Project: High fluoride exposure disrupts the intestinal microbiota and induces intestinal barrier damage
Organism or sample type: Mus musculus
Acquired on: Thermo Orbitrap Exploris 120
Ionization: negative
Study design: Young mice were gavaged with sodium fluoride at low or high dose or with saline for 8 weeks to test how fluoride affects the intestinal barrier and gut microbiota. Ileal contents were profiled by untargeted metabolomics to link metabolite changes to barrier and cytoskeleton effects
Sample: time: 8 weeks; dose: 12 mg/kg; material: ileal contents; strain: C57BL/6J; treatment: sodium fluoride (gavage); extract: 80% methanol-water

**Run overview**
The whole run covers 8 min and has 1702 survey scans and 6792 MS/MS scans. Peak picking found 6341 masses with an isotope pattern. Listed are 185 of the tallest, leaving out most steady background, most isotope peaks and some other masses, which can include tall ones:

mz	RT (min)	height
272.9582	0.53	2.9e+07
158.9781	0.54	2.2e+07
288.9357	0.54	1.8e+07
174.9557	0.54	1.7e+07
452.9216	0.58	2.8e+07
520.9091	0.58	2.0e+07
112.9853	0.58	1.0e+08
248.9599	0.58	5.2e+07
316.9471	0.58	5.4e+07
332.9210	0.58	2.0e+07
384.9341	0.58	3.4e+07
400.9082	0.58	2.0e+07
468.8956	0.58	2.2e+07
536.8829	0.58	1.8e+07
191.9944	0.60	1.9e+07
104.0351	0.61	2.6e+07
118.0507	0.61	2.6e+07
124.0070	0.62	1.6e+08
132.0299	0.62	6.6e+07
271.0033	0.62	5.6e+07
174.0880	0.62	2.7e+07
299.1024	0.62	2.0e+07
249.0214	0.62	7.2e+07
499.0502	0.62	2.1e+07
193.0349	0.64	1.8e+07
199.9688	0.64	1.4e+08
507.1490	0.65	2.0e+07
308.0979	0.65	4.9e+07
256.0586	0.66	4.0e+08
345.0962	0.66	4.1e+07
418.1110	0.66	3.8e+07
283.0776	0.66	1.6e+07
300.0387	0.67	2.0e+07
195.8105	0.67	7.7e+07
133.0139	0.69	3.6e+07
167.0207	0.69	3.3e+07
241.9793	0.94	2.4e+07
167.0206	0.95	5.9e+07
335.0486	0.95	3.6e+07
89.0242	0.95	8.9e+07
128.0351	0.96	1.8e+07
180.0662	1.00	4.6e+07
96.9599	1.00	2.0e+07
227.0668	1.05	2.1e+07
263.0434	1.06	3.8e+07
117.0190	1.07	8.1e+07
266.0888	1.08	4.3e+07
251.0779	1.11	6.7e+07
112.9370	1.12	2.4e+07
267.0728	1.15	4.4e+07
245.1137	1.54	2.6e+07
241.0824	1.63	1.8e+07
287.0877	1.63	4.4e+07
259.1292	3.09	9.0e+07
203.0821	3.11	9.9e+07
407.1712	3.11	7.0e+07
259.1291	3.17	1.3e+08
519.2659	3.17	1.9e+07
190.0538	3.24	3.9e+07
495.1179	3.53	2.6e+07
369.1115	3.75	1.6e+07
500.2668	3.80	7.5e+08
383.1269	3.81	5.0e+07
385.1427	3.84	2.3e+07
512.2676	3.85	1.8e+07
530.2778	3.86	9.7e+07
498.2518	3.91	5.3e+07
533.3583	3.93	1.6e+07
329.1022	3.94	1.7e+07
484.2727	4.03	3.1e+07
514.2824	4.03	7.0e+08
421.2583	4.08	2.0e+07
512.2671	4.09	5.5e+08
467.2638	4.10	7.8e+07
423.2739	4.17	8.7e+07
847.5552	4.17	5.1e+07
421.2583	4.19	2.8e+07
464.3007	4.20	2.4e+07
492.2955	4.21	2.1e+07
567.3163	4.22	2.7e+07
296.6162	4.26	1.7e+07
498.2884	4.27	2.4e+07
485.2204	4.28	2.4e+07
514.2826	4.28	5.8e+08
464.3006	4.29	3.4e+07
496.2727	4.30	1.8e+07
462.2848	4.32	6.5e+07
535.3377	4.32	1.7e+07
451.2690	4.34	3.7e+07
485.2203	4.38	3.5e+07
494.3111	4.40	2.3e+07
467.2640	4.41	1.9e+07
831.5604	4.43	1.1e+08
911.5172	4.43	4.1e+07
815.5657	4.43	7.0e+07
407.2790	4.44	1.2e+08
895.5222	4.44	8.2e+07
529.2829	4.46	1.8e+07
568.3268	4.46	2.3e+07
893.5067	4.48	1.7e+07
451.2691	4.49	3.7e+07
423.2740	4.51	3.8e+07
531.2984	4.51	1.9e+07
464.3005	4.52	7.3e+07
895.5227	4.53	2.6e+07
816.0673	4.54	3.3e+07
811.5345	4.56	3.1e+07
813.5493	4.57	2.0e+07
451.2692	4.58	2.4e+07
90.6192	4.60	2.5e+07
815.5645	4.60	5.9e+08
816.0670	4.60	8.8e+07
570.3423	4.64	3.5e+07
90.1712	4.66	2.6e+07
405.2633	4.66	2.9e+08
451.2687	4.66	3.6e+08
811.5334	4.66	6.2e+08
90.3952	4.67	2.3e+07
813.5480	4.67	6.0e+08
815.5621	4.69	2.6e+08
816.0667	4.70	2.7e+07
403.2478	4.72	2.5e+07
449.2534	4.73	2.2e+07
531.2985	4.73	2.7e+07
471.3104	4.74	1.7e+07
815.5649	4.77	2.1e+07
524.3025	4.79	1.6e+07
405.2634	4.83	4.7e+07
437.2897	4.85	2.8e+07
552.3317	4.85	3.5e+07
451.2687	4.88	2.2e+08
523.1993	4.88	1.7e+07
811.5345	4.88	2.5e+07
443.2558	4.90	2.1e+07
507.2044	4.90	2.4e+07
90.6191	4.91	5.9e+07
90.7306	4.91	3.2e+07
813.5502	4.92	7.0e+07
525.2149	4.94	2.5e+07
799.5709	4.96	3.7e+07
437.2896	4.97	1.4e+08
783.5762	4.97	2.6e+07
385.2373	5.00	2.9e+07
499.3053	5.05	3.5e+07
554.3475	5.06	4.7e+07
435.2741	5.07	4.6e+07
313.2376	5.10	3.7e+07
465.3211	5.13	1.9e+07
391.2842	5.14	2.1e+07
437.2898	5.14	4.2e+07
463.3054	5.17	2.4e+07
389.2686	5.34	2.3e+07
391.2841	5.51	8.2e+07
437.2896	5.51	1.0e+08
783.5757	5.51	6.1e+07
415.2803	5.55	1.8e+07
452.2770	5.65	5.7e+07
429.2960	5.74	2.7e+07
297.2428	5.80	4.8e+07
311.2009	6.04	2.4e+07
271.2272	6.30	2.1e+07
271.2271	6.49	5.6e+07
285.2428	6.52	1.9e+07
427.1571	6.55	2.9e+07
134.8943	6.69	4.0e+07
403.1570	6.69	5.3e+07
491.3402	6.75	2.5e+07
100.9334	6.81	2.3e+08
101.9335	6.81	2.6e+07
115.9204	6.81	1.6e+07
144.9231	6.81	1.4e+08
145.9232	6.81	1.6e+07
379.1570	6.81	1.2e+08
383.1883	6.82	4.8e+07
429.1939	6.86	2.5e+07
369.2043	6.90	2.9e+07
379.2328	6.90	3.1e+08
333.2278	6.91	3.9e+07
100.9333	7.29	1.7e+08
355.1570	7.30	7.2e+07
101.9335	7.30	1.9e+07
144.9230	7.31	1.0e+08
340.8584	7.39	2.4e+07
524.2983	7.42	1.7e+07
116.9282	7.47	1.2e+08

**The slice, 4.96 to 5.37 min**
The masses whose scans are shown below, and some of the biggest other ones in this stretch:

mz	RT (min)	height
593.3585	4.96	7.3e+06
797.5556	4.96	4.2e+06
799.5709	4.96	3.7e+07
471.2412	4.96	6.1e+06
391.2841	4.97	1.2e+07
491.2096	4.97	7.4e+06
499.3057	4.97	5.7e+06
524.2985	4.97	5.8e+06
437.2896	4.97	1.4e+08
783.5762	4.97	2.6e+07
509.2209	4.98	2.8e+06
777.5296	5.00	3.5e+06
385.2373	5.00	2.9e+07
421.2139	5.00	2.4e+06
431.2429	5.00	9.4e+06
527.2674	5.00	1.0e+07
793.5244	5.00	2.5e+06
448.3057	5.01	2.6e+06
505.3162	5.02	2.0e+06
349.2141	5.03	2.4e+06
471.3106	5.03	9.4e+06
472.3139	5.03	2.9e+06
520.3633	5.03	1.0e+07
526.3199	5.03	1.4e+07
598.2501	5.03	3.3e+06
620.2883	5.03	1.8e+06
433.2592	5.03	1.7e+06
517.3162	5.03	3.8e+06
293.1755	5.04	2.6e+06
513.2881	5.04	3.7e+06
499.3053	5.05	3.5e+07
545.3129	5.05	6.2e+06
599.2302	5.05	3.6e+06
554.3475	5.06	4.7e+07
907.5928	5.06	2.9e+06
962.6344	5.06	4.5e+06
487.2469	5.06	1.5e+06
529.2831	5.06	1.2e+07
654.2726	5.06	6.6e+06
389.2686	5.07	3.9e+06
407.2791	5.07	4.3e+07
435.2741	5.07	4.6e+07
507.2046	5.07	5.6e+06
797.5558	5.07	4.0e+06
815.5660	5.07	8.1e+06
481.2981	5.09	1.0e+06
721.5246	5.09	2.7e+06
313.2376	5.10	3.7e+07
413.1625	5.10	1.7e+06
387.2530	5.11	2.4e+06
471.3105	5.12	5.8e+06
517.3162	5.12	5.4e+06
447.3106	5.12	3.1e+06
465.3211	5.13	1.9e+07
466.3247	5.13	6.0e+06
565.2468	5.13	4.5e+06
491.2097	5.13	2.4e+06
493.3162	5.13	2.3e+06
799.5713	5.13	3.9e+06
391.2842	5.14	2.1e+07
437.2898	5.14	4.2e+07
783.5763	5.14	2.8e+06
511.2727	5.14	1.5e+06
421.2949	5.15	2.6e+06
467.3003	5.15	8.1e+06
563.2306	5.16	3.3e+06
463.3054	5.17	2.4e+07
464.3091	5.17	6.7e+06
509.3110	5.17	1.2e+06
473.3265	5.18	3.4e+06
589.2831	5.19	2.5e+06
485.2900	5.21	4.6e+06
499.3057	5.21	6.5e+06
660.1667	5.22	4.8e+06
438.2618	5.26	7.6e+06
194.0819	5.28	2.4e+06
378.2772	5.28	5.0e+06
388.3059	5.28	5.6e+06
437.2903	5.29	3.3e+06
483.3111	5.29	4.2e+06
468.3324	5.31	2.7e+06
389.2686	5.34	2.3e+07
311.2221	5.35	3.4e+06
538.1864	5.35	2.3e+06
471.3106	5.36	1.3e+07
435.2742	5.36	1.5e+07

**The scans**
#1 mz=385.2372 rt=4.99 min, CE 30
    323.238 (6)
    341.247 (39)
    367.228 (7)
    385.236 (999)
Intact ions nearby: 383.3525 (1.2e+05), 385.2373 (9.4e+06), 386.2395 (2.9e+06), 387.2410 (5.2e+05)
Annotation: Ion C24H33O4-, likely [M-H]- of C24H34O4; structure open.
Structure candidates for C24H34O4 [M-H]-, most likely first: 12alpha-hydroxy-3-oxochola-4,6-dien-24-oate, CC(CCC(=O)O)C1CCC2C3C=CC4=CC(=O)CCC4(C)C3CC(O)C12C (0.11); none of these (0.89)
Peak assignments: 385.236 precursor; 367.228 C24H31O3-; 341.247 C23H33O2-; 323.238 C23H31O-

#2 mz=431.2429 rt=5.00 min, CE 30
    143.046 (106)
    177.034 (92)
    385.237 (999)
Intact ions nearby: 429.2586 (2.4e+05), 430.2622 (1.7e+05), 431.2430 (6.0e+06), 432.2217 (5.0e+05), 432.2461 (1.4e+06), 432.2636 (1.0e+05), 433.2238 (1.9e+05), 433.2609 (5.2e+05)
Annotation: Comes out with scan 1, and the two masses fit one molecule, C24H34O4, as [M-H]- there and [M+HCOO]- here. So this ion is probably C25H35O6-.
Peak assignments: 385.237 C24H33O4-

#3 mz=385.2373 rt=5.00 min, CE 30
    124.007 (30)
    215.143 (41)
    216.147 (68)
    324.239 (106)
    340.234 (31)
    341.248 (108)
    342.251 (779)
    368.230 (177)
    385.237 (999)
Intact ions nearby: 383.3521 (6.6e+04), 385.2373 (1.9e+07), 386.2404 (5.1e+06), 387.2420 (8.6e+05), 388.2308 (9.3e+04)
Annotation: Ion formula probably C24H33O4-. This ion alone may not settle the call.

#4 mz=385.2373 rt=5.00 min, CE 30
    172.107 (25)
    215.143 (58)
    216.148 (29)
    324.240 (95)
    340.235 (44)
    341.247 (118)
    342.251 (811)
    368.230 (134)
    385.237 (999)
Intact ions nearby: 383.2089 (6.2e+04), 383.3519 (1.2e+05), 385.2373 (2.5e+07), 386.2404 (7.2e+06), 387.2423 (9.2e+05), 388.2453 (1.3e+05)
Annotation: Ion formula probably C24H33O4-. This ion alone may not settle the call.

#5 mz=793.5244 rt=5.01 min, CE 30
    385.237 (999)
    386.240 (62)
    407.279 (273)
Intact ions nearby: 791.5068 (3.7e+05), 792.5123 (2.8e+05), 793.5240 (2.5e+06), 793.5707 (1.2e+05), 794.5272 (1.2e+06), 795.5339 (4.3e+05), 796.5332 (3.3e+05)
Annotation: Ion formula probably C48H73O9-. This ion alone may not settle the call.
Peak assignments: 407.279 C24H39O5-; 385.237 C24H33O4-

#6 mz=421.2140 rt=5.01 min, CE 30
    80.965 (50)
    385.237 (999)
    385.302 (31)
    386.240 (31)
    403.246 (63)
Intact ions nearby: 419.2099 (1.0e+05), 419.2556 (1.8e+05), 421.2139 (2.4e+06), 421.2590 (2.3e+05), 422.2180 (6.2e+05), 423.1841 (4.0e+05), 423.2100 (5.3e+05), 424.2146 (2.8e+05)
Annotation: Comes out with scan 1, and the two masses fit one molecule, C24H34O4, as [M-H]- there and [M+Cl]- here. So this ion is probably C24H34ClO4-.
Peak assignments: 385.237 C24H33O4-

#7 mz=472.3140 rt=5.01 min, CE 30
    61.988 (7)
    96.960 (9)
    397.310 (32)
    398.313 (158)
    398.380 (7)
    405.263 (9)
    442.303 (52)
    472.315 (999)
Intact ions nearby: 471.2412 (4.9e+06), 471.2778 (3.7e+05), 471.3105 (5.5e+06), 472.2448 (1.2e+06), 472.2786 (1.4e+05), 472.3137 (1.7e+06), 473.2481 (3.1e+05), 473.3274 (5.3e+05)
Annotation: Ion formula probably C29H43O5-. What was isolated is the M+1 isotope of that ion.

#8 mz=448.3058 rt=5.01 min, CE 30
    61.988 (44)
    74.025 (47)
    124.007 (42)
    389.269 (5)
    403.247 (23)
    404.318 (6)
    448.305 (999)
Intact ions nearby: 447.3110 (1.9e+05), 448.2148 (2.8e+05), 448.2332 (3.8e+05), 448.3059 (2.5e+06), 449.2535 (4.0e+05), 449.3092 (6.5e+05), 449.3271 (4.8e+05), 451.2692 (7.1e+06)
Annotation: Ion formula C26H42NO5-; adduct and structure open.
Peak assignments: 448.305 precursor; 403.247 C24H35O5-; 389.269 C24H37O4-; 74.025 C2H4NO2-

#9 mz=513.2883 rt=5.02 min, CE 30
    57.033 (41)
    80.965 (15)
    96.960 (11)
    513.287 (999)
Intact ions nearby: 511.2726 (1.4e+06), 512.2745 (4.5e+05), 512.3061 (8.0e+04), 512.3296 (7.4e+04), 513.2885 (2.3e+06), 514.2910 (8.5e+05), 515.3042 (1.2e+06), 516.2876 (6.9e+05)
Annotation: Ion formula probably C27H45O7S-.

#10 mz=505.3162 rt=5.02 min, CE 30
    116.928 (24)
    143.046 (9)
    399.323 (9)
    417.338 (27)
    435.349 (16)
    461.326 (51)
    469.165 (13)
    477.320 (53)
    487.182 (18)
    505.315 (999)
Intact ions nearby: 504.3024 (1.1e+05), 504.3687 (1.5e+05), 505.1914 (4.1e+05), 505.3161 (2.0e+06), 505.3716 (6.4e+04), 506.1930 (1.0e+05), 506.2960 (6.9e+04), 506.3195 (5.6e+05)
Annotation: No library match. Candidate ion formulas, none certain: C29H45O7-, score 0.85. The first would be C29H46O7 as [M-H]-. Under C29H45O7-: assigned ions: 477.320 C28H45O6-, 461.326 C28H45O5-, 417.338 C27H45O3-. Precursor loses CO to 477.320, CO2 to 461.326.

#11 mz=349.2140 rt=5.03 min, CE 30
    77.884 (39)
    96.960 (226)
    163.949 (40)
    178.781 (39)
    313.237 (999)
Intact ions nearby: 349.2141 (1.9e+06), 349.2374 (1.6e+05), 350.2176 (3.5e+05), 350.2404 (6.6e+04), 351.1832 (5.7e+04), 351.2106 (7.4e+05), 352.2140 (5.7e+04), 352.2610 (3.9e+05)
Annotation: Ion C18H34ClO4-, likely [M+Cl]- of C18H34O4; structure open.
Structure candidates for C18H34O4 [M+Cl]-, most likely first: 9-hydroxy-9-(5-pentyloxolan-2-yl)nonanoic acid, CCCCCC1CCC(C(O)CCCCCCCC(=O)O)O1 (0.10); none of these (0.90)
Peak assignments: 313.237 C18H33O4-

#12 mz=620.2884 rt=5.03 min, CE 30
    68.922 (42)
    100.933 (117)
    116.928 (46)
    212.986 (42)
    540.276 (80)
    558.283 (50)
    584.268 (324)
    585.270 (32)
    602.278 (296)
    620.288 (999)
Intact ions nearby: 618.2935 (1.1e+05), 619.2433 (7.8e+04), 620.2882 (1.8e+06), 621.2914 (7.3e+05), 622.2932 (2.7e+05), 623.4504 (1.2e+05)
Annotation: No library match. Formula: undetermined. Precursor loses H2O to 602.278, 2 H2O to 584.268.

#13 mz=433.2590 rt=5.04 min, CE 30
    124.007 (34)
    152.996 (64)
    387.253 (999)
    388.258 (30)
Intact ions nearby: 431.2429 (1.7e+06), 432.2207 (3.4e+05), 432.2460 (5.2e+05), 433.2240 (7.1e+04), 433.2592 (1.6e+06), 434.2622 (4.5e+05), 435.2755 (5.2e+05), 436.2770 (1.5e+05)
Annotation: Ion formula probably C25H37O6-. This ion alone may not settle the call.
Peak assignments: 387.253 C24H35O4-

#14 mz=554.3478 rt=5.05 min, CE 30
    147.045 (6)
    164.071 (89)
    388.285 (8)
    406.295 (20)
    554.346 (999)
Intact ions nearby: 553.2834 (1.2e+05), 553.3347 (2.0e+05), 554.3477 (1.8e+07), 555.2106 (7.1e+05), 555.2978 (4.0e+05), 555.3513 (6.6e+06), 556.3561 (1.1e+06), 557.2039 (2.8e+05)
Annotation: Ion formula C33H48NO6-; adduct and structure open.
Peak assignments: 554.346 precursor; 406.295 C24H40NO4-; 388.285 C24H38NO3-; 164.071 C9H10NO2-; 147.045 C9H7O2-

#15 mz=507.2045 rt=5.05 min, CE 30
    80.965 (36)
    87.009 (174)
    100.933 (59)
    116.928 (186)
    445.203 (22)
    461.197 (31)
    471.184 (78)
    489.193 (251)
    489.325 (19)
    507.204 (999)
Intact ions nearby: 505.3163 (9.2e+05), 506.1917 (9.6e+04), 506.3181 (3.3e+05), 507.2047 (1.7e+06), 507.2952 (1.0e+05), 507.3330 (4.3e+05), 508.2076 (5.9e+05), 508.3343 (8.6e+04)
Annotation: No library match. Formula: undetermined. Precursor loses H2O to 489.193, 2 H2O to 471.184.

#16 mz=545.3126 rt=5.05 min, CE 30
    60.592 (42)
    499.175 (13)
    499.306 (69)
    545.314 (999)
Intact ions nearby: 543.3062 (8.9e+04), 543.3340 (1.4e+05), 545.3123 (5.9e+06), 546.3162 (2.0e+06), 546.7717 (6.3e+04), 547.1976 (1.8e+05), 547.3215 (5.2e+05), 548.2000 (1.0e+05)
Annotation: Ion formula C31H45O8-; adduct and structure open. This ion alone may not settle the call.
Peak assignments: 545.314 precursor; 499.306 C30H43O6-

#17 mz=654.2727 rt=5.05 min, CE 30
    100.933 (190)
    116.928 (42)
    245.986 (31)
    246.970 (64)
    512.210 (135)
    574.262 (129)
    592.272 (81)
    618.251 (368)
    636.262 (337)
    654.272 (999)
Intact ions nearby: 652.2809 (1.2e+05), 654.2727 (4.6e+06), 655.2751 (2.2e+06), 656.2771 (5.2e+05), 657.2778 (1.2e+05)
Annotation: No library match. Formula: undetermined. Precursor loses H2O to 636.262, 2 H2O to 618.251.

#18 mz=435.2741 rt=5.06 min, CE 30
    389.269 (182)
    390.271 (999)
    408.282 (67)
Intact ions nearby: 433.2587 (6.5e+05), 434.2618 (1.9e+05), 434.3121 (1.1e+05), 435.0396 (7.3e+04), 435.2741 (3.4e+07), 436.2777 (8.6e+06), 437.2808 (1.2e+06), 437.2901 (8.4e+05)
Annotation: Ion formula probably C25H39O6-. Much of the strong signal is not assigned to this ion.

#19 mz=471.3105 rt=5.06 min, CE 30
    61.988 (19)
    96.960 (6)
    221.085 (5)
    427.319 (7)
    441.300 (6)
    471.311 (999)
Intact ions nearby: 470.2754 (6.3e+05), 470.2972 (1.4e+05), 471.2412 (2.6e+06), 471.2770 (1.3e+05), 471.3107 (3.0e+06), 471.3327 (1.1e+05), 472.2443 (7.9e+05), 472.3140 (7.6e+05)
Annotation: Ion formula probably C29H43O5-. A better scan would help confirm this.

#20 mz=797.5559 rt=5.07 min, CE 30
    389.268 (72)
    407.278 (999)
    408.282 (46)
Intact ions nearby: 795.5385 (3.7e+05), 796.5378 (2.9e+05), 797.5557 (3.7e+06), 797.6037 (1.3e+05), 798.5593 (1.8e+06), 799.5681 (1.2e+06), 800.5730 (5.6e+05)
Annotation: Tentatively CC(CCC(=O)OC1CCC2(C)C(C1)CC(O)C1C2CC(O)C2(C)C(C(C)CCC(=O)O)CCC12)C1CCC2C3C(O)CC4CC(O)CCC4(C)C3CC(O)C12C or a related isomer (C48H78O9, [M-H]-).
Structure candidates for C48H78O9 [M-H]-, most likely first: CC(CCC(=O)OC1CCC2(C)C(C1)CC(O)C1C2CC(O)C2(C)C(C(C)CCC(=O)O)CCC12)C1CCC2C3C(O)CC4CC(O)CCC4(C)C3CC(O)C12C (0.38); CC(CCC(=O)OC(=O)CCC(C)C1CCC2C3C(O)CC4CC(O)CCC4(C)C3CC(O)C12C)C1CCC2C3C(O)CC4CC(O)CCC4(C)C3CC(O)C12C (0.25); none of these (0.37)
Peak assignments: 407.278 C24H39O5-; 389.268 C24H37O4-

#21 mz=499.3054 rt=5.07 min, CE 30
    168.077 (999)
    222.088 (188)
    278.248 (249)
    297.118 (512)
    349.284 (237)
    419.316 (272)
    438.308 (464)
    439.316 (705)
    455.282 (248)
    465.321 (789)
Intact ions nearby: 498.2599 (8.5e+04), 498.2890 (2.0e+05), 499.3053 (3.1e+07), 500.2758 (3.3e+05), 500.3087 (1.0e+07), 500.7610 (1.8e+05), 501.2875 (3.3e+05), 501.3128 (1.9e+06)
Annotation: Ion formula probably C30H43O6-. Much of the strong signal is not assigned to this ion.

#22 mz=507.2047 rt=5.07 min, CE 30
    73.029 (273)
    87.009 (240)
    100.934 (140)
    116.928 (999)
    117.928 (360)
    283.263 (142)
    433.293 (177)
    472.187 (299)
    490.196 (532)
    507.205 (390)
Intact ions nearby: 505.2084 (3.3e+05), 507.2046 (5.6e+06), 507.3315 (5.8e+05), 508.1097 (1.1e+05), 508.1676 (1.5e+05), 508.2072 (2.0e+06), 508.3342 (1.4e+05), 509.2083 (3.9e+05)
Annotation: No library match. Formula: undetermined.

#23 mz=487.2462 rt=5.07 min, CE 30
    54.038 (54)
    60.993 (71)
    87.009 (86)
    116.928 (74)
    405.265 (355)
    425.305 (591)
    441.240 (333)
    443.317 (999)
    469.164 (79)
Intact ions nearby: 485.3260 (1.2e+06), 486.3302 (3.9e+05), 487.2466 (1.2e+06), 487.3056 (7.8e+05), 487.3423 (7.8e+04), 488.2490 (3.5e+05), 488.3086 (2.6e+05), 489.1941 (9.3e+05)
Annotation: Ion formula C25H40ClO7-; adduct and structure open. This ion alone may not settle the call.

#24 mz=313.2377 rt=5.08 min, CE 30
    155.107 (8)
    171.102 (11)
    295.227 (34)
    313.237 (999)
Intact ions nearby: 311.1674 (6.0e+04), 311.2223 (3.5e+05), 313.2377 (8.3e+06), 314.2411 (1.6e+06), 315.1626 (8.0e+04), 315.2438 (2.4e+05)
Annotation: Ion C18H33O4-, likely [M-H]- of C18H34O4; structure open. Class: Fatty Acyls.
Structure candidates for C18H34O4 [M-H]-, most likely first: 18-hydroxy-(9,10)-epoxy-octadecanoate, O=C(O)CCCCCCCC1OC1CCCCCCCCO (0.11); none of these (0.89)
Peak assignments: 313.237 precursor; 295.227 C18H31O3-; 171.102 C9H15O3-; 155.107 C9H15O2-

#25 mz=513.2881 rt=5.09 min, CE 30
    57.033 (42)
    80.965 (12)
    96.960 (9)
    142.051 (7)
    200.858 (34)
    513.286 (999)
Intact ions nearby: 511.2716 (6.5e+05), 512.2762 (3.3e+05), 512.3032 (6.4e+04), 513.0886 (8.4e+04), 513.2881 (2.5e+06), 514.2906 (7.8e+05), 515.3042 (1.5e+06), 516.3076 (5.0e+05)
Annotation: Ion formula probably C27H45O7S-.

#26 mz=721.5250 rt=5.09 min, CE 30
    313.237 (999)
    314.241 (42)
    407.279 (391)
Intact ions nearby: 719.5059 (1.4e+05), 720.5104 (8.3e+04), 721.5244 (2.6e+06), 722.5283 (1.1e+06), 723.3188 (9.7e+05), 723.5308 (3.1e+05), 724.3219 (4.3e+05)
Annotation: Ion formula probably C42H73O9-.
Peak assignments: 407.279 C24H39O5-; 313.237 C18H33O4-

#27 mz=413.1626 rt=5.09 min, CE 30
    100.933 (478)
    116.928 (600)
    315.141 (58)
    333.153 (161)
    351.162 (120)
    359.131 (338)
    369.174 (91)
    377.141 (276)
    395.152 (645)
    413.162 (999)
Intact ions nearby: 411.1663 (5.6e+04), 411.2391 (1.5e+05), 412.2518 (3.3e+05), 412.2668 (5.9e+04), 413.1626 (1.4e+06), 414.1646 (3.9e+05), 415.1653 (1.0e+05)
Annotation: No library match. Formula: undetermined. Precursor loses H2O to 395.152, 2 H2O to 377.141, CO2 to 369.174, 3 H2O to 359.131.

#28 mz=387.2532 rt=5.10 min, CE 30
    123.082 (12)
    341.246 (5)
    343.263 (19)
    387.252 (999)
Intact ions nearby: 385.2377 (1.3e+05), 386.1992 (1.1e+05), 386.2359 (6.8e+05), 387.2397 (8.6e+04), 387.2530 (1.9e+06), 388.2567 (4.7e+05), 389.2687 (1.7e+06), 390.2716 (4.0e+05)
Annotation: Ion formula C24H35O4-; adduct and structure open.
Peak assignments: 387.252 precursor; 343.263 C23H35O2-; 123.082 C8H11O-

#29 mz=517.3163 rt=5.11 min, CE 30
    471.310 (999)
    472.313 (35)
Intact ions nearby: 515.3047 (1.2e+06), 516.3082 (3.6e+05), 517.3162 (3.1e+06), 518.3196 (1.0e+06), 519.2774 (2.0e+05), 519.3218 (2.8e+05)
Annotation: Ion formula probably C30H45O7-.
Peak assignments: 471.310 C29H43O5-

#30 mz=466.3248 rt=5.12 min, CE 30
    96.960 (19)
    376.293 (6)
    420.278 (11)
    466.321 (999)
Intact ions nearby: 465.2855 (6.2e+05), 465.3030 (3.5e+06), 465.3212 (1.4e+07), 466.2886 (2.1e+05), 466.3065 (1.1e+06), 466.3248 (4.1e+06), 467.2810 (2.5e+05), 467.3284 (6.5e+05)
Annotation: Ion formula probably C27H45O6-. What was isolated is the M+1 isotope of that ion.

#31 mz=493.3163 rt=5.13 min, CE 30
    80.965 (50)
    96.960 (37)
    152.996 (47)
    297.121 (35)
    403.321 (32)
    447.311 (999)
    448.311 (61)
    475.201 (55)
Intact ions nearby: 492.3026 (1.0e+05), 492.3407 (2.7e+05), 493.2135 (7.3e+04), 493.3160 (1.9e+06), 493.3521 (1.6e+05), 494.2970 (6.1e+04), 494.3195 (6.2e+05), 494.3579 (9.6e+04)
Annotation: Ion formula C28H45O7-; adduct and structure open.
Peak assignments: 447.311 C27H43O5-

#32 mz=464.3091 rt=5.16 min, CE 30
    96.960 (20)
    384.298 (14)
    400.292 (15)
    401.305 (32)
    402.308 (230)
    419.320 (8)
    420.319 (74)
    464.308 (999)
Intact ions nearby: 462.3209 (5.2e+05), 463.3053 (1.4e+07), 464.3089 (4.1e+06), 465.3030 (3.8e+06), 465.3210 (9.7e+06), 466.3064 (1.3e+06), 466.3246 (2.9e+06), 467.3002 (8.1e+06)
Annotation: Ion formula C27H43O6-; adduct and structure open. What was isolated is the M+1 isotope of that ion.

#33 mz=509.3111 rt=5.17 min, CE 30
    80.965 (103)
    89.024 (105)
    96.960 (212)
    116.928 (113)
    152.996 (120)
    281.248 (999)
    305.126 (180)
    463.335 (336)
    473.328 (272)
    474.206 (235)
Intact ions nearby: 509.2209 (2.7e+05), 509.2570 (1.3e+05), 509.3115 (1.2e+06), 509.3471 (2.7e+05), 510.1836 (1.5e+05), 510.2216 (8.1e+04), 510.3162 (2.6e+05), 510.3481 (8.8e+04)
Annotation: Ion formula probably C28H45O8-.

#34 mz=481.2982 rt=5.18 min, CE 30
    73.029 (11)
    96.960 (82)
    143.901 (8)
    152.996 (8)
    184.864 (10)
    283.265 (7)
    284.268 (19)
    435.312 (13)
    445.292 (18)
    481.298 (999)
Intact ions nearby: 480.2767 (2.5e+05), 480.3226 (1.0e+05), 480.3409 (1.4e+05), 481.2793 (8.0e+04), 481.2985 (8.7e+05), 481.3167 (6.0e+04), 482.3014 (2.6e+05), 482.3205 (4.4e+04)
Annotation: Ion C27H45O5S-, likely [M-H]- of C27H46O5S; structure open. Class: Steroids and steroid derivatives.
Structure candidates for C27H46O5S [M-H]-, most likely first: larsucosterol, CC(CCCC(C)(C)O)C1CCC2C3CC=C4CC(OS(=O)(=O)O)CCC4(C)C3CCC12C (0.22); hydroxycholesterol 24-sulfate, CC(C)C(CCC(C)C1CCC2C3CC=C4CC(O)CCC4(C)C3CCC12C)OS(=O)(=O)O (0.12); CC(C)CCCC(C)C1CCC2C3CC4OC45CC(OS(=O)(=O)O)CCC5(C)C3CCC12C (0.10); CC(C)CCCC(C)C1CCC2C3C(O)C=C4CC(OS(=O)(=O)O)CCC4(C)C3CCC12C (0.09); none of these (0.47)
Peak assignments: 481.298 precursor; 435.312 C26H43O5-; 96.960 HO4S-; 73.029 C3H5O2-

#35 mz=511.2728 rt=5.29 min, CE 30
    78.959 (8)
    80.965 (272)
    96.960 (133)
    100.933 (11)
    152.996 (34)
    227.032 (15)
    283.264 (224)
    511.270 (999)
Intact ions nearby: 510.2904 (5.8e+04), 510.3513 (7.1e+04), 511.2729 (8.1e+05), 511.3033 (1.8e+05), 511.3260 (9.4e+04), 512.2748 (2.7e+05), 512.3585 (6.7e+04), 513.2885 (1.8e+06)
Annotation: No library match. Candidate ion formulas, none certain: C27H43O7S-, score 0.16.

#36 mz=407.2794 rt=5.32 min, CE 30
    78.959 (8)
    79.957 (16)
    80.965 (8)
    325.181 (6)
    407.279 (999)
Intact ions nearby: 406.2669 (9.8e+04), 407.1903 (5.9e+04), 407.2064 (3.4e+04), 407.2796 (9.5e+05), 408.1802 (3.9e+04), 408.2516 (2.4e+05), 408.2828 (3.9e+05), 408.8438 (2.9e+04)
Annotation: Ion formula probably C24H39O5-. A better scan would help confirm this.

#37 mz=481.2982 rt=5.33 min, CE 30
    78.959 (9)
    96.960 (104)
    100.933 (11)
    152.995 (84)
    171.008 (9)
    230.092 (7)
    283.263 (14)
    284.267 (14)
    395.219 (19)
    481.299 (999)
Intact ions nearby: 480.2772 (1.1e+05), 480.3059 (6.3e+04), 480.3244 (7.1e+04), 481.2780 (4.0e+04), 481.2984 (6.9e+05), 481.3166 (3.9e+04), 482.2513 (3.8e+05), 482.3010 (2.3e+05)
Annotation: Ion formula C27H45O5S-; adduct and structure open. A better scan would help confirm this.

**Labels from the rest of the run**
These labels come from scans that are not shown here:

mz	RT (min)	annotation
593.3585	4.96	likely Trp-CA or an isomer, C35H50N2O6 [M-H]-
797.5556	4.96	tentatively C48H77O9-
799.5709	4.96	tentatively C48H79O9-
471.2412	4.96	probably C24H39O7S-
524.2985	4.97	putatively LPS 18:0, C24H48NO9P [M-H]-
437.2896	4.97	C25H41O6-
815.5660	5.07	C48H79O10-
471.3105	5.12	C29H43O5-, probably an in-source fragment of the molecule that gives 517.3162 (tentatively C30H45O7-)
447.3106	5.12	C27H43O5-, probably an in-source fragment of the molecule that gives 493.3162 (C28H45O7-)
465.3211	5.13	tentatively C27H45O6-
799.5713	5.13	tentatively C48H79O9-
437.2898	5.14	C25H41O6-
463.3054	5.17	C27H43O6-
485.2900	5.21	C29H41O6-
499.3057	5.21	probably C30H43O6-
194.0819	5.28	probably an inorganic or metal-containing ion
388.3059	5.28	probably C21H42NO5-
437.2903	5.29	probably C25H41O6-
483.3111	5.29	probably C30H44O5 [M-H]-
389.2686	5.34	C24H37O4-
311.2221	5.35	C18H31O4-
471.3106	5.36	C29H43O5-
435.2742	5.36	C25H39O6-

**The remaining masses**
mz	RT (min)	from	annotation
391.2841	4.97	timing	probably [M-H]- of the molecule that gives 437.2896 (C24H40O4)
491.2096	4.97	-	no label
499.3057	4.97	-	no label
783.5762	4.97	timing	probably [2M-H]- of the molecule that gives 437.2896 (C24H40O4)
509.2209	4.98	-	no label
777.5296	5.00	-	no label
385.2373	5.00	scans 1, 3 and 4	probably C24H34O4 [M-H]-
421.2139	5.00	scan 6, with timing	probably [M+Cl]- of the molecule that gives 385.2373 (C24H34O4)
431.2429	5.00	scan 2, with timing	probably [M+HCOO]- of the molecule that gives 385.2373 (C24H34O4)
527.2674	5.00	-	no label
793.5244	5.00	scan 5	tentatively C48H73O9-
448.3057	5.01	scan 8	C26H42NO5-
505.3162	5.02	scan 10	no label
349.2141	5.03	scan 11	probably C18H34O4 [M+Cl]-
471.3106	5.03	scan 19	tentatively C29H43O5-
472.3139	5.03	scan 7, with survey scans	probably an isotope peak of 471.3106
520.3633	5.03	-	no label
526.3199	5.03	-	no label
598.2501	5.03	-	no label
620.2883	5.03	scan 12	no label
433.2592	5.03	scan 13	tentatively C25H37O6-
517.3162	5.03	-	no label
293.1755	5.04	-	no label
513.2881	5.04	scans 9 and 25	tentatively C27H45O7S-
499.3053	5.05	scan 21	tentatively C30H43O6- (the spectrum may be mixed)
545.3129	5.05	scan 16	probably C31H45O8-
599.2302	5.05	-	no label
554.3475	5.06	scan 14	C33H48NO6-
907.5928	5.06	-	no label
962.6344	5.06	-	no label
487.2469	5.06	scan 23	probably C25H40ClO7-
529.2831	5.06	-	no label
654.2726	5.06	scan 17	no label
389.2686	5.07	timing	probably an in-source fragment of the molecule that gives 435.2741 (tentatively C25H39O6-)
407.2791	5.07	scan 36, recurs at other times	tentatively C24H39O5- (perhaps background, or a peak's tail)
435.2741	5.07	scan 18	tentatively C25H39O6- (the spectrum may be mixed)
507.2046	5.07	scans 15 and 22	no label
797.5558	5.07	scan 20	tentatively CC(CCC(=O)OC1CCC2(C)C(C1)CC(O)C1C2CC(O)C2(C)C(C(C)CCC(=O)O)CCC12)C1CCC2C3C(O)CC4CC(O)CCC4(C)C3CC(O)C12C or an isomer, C48H78O9 [M-H]-
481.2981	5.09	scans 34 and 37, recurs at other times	probably C27H46O5S [M-H]- (perhaps background, or a peak's tail)
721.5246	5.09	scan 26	tentatively C42H73O9-
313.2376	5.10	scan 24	probably C18H34O4 [M-H]-
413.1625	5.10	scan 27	no label
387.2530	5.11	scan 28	C24H35O4-
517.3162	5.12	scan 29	tentatively C30H45O7-
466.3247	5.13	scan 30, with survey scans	probably an isotope peak of 465.3211
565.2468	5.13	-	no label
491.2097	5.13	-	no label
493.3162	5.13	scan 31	C28H45O7-
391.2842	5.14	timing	probably [M-H]- of the molecule that gives 437.2898 (C24H40O4)
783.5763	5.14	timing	probably [2M-H]- of the molecule that gives 437.2898 (C24H40O4)
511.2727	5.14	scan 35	no label
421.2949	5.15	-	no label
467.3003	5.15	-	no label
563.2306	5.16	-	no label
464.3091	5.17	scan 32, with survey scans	probably an isotope peak of 463.3054
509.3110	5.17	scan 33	tentatively C28H45O8-
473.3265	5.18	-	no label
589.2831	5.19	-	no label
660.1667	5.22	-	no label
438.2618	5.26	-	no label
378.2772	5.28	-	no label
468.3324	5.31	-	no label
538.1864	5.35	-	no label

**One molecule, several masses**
- At 4.97 min, 3 masses probably come from one molecule, C24H40O4: 437.2896 [M+HCOO]-, 391.2841 [M-H]- and 783.5762 [2M-H]-.
- At 5.00 min, 3 masses probably come from one molecule, C24H34O4: 385.2373 [M-H]-, 431.2429 [M+HCOO]- and 421.2139 [M+Cl]-.
- At 5.14 min, 3 masses probably come from one molecule, C24H40O4: 437.2898 [M+HCOO]-, 391.2842 [M-H]- and 783.5763 [2M-H]-.